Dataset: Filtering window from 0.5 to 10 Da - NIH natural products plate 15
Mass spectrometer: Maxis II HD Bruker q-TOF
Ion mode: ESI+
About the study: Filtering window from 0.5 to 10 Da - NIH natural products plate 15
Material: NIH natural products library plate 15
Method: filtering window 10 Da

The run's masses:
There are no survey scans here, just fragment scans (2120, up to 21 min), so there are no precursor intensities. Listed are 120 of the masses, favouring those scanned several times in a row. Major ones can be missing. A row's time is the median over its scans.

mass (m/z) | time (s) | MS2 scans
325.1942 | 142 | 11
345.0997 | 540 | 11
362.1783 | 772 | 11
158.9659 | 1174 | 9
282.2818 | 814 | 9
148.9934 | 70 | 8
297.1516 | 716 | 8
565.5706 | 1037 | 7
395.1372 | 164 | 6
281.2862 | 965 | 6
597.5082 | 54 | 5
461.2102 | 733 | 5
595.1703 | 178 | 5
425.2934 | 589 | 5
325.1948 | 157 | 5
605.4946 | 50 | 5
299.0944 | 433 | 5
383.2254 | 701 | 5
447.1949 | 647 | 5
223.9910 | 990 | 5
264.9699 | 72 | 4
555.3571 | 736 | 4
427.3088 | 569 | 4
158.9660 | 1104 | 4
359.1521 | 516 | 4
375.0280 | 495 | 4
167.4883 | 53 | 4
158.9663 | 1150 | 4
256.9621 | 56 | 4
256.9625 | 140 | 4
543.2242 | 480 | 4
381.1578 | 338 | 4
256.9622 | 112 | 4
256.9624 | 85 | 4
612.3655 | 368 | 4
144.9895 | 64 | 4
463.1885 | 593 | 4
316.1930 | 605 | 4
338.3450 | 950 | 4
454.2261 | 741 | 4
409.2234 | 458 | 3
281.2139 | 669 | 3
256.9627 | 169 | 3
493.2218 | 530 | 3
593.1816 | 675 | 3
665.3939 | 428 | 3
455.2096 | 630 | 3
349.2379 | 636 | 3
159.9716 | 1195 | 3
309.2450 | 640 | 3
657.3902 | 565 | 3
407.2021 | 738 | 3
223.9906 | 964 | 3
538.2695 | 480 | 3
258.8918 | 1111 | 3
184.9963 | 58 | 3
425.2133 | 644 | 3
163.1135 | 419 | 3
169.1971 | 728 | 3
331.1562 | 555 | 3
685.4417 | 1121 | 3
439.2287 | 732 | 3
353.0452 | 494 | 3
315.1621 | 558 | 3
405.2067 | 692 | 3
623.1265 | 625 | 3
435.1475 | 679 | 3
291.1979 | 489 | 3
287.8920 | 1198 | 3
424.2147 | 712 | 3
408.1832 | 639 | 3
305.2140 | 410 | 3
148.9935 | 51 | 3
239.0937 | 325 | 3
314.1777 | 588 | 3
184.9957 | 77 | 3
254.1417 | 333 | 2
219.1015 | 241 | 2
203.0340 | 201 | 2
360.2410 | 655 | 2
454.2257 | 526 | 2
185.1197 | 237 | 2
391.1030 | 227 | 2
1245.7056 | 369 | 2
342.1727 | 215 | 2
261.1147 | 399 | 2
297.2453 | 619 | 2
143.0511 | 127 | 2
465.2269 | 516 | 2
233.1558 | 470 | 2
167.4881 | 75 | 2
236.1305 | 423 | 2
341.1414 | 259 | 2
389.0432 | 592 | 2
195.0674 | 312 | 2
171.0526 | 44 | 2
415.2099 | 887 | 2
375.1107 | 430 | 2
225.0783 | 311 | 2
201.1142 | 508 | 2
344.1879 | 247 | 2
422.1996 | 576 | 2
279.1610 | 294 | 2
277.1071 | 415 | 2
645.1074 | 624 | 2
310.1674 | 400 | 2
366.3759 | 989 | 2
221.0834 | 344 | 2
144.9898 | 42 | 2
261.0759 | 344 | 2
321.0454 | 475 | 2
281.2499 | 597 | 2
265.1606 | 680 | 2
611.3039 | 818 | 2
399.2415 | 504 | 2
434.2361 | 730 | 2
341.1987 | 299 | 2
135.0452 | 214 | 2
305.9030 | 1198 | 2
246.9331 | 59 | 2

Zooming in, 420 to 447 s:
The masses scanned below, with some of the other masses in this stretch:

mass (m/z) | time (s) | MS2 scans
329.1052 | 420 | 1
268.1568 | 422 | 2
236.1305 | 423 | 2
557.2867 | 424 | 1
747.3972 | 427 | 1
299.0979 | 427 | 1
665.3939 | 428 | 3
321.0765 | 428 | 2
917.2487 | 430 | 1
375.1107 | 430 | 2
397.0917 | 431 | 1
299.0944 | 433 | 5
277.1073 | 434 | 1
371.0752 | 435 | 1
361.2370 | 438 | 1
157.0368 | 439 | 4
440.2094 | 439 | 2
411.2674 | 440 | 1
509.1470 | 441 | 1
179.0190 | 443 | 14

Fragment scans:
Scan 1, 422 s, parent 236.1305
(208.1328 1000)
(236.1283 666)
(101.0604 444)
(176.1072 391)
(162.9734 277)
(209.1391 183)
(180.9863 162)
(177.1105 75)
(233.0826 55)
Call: The ion is C13H18NO3+. Confidence 0.96.
Annotated peaks:
101.0604 C5H9O2+
176.1072 C11H14NO+
208.1328 C12H18NO2+
236.1283 precursor

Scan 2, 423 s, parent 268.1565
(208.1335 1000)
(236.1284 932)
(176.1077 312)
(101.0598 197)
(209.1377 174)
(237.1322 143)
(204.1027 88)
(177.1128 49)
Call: Ion C14H22NO4+, likely [M+H]+ of C14H21NO4; structure open. Confidence 0.98.
Annotated peaks:
101.0598 C5H9O2+
176.1077 C11H14NO+
204.1027 C12H14NO2+
208.1335 C12H18NO2+
236.1284 C13H18NO3+

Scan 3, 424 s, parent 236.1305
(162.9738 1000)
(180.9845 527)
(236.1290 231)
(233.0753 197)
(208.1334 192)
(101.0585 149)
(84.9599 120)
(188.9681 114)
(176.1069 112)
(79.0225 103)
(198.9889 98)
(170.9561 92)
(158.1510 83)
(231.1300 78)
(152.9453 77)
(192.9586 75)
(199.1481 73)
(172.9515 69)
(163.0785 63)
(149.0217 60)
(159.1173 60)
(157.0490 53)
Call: The ion is C13H18NO3+. This scan alone may not settle the call. Much of the strong signal is not assigned to this ion.

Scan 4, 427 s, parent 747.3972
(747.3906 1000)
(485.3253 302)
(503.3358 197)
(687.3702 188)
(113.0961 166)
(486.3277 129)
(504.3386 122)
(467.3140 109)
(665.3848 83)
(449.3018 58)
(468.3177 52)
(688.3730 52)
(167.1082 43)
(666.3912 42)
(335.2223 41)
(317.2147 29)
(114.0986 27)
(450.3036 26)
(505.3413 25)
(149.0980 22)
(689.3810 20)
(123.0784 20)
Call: Losses from the precursor: C2H4O2 to 687.3702.

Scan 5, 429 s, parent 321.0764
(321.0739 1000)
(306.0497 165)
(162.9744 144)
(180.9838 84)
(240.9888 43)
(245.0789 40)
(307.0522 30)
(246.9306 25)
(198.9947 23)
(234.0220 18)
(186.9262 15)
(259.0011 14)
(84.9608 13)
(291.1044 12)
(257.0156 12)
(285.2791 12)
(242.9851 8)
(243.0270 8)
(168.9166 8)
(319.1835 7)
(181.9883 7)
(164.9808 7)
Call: Ion C17H14NaO5+, likely [M+Na]+ of C17H14O5; structure open.

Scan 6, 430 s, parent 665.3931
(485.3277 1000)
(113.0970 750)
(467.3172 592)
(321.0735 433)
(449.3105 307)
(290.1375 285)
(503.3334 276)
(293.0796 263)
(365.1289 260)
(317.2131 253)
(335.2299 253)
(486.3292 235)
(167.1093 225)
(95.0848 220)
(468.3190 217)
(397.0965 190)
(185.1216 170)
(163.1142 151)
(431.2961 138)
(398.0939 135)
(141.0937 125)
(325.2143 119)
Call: Ion C36H57O11+, likely [M+H]+ of C36H56O11; structure open. This scan alone may not settle the call. Confidence 0.72.
Annotated peaks:
95.0848 C7H11+
113.0970 C7H13O+
317.2131 C20H29O3+
449.3105 C23H45O8+
467.3172 C30H43O4+
485.3277 C30H45O5+
Ranked candidates:
0.04 CC(C)(O)CCC(=O)C(C)(O)C1C(O)CC2(C)C3CC=C4C(CC(O)C(OC5OC(CO)C(O)C(O)C5O)C4(C)C)C3(C)C(=O)CC12C as [M+H-H2O]+
0.03 C=C(C)CCC(=O)C(C)(O)C1C(O)CC2(C)C3CC=C4C(CC(OC5OC(CO)C(O)C(O)C5O)C(O)C4(C)C)C3(C)C(=O)CC12C as [M+H]+
0.03 C=C(C)CCC(=O)C(C)(O)C1C(O)CC2(C)C3CC=C4C(CC(O)C(OC5OC(CO)C(O)C(O)C5O)C4(C)C)C3(C)C(=O)CC12C as [M+H]+
0.90 none of these

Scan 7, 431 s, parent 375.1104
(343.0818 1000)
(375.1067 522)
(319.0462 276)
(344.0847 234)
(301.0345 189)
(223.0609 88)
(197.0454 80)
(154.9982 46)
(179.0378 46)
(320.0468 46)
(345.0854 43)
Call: The ion is C19H19O8+. Confidence 0.99.
Annotated peaks:
197.0454 C9H9O5+
223.0609 C11H11O5+
301.0345 C15H9O7+
319.0462 C15H11O8+
343.0818 C18H15O7+
375.1067 precursor

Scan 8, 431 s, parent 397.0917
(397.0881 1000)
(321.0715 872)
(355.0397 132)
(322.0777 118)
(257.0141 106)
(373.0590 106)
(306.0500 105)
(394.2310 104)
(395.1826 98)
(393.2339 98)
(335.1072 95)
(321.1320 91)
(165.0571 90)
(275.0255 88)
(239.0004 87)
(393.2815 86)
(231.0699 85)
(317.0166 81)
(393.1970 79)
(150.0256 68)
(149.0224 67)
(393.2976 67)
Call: Tentative composition C19H18NaO8+. This scan alone may not settle the call.

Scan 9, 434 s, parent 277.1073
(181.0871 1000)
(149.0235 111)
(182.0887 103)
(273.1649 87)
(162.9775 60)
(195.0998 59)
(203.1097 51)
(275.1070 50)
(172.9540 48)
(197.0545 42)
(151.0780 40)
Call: Ion C13H18NaO5+, likely [M+Na]+ of C13H18O5; structure open. This scan alone may not settle the call. Confidence 0.72.
Annotated peaks:
149.0235 C8H5O3+
181.0871 C10H13O3+
195.0998 C9H16NaO3+

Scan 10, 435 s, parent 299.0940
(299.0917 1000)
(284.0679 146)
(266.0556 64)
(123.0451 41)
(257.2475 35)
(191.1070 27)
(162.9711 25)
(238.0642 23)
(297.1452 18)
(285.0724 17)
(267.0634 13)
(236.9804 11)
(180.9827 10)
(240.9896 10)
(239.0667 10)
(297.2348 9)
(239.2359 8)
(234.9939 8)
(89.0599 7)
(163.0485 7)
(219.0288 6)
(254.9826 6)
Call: Ion C17H15O5+, likely [M+H]+ of C17H14O5; structure open. This scan alone may not settle the call. Confidence 0.73.
Annotated peaks:
123.0451 C7H7O2+
219.0288 C11H7O5+
238.0642 C15H10O3+•
284.0679 C16H12O5+•
299.0917 precursor

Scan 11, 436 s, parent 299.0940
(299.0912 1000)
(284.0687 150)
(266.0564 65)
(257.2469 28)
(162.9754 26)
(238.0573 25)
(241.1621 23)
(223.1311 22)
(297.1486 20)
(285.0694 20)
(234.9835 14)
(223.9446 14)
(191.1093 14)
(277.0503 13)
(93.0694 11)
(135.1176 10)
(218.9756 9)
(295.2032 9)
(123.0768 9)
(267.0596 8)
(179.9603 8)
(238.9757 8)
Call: The ion is C17H15O5+.

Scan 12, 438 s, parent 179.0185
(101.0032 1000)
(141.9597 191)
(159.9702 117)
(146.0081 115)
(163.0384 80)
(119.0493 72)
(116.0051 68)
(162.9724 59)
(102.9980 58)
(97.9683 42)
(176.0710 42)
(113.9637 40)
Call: The ion is C4H12NaO2S2+. This scan alone may not settle the call. Confidence 0.91.
Annotated peaks:
101.0032 C2H6NaOS+

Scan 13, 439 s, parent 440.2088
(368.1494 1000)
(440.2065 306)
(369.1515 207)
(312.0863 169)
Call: Formula candidates: C17H34N3O8S+, score 0.16.

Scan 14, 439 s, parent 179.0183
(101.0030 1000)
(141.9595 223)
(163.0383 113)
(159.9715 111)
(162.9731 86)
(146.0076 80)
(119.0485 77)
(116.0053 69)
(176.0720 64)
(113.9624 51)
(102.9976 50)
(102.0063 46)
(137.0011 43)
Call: The ion is C4H12NaO2S2+. This scan alone may not settle the call. Confidence 0.91.
Annotated peaks:
101.0030 C2H6NaOS+

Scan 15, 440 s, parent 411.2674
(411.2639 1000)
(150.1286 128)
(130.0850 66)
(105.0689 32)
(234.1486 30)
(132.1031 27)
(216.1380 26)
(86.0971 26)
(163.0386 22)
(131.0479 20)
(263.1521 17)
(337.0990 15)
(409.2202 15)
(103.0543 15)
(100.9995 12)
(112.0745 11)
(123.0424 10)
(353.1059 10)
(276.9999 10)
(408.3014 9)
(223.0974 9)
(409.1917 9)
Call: Low-mass fragments fit 150.1286 C10H16N+, 103.0543 C8H7+, 86.0971 C5H12N+.

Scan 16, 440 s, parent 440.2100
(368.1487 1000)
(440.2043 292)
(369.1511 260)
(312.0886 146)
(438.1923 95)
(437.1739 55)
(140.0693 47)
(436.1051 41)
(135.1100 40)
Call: Formula candidates: C25H30NO6+, score 0.79. If right, neutral C25H29NO6, [M+H]+. Assuming C25H30NO6+: assigned ions: 368.1487 C21H22NO5+, 312.0886 C17H14NO5+.

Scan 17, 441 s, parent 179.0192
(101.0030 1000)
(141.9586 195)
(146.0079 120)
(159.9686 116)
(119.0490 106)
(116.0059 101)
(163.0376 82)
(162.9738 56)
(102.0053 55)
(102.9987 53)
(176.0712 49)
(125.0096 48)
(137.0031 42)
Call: Tentative composition C4H12NaO2S2+. This scan alone may not settle the call. Confidence 0.90.
Annotated peaks:
101.0030 C2H6NaOS+
125.0096 C3H9OS2+

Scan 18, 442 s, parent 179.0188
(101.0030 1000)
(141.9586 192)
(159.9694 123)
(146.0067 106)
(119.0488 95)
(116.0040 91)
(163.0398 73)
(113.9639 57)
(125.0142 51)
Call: The ion is C4H12NaO2S2+. This scan alone may not settle the call. Confidence 0.91.
Annotated peaks:
101.0030 C2H6NaOS+

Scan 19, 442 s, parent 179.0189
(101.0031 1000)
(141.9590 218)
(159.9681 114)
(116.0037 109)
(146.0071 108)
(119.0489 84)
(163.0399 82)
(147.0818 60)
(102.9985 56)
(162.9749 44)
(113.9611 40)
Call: The ion is C4H12NaO2S2+. This scan alone may not settle the call. Confidence 0.91.
Annotated peaks:
101.0031 C2H6NaOS+

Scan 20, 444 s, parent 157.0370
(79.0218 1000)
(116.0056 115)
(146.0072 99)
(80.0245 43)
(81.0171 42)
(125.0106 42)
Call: Tentative composition C4H13O2S2+. This scan alone may not settle the call. Confidence 0.84.
Annotated peaks:
79.0218 C2H7OS+

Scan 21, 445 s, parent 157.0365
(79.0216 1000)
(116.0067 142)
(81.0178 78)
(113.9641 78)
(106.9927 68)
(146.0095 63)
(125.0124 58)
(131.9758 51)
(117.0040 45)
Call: The ion is C4H13O2S2+. This scan alone may not settle the call. Confidence 0.95.
Annotated peaks:
79.0216 C2H7OS+

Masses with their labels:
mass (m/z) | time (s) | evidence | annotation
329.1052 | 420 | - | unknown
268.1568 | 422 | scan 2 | probably C14H21NO4 [M+H]+
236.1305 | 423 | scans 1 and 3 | C13H18NO3+
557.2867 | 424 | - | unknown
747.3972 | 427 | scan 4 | unknown
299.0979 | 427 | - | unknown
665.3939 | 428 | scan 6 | probably C36H56O11 [M+H]+
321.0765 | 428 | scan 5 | probably C17H14O5 [M+Na]+
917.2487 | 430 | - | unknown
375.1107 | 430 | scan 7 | C19H19O8+
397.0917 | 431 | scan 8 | tentatively C19H18NaO8+
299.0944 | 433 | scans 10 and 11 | probably C17H14O5 [M+H]+
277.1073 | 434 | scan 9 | probably C13H18O5 [M+Na]+
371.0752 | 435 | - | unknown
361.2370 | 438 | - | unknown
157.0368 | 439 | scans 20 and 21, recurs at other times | tentatively C4H13O2S2+ (perhaps background, or a peak's tail)
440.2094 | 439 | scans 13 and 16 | unknown
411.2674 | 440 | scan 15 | unknown
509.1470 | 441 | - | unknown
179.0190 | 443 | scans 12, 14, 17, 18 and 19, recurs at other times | probably C4H12NaO2S2+ (perhaps background, or a peak's tail)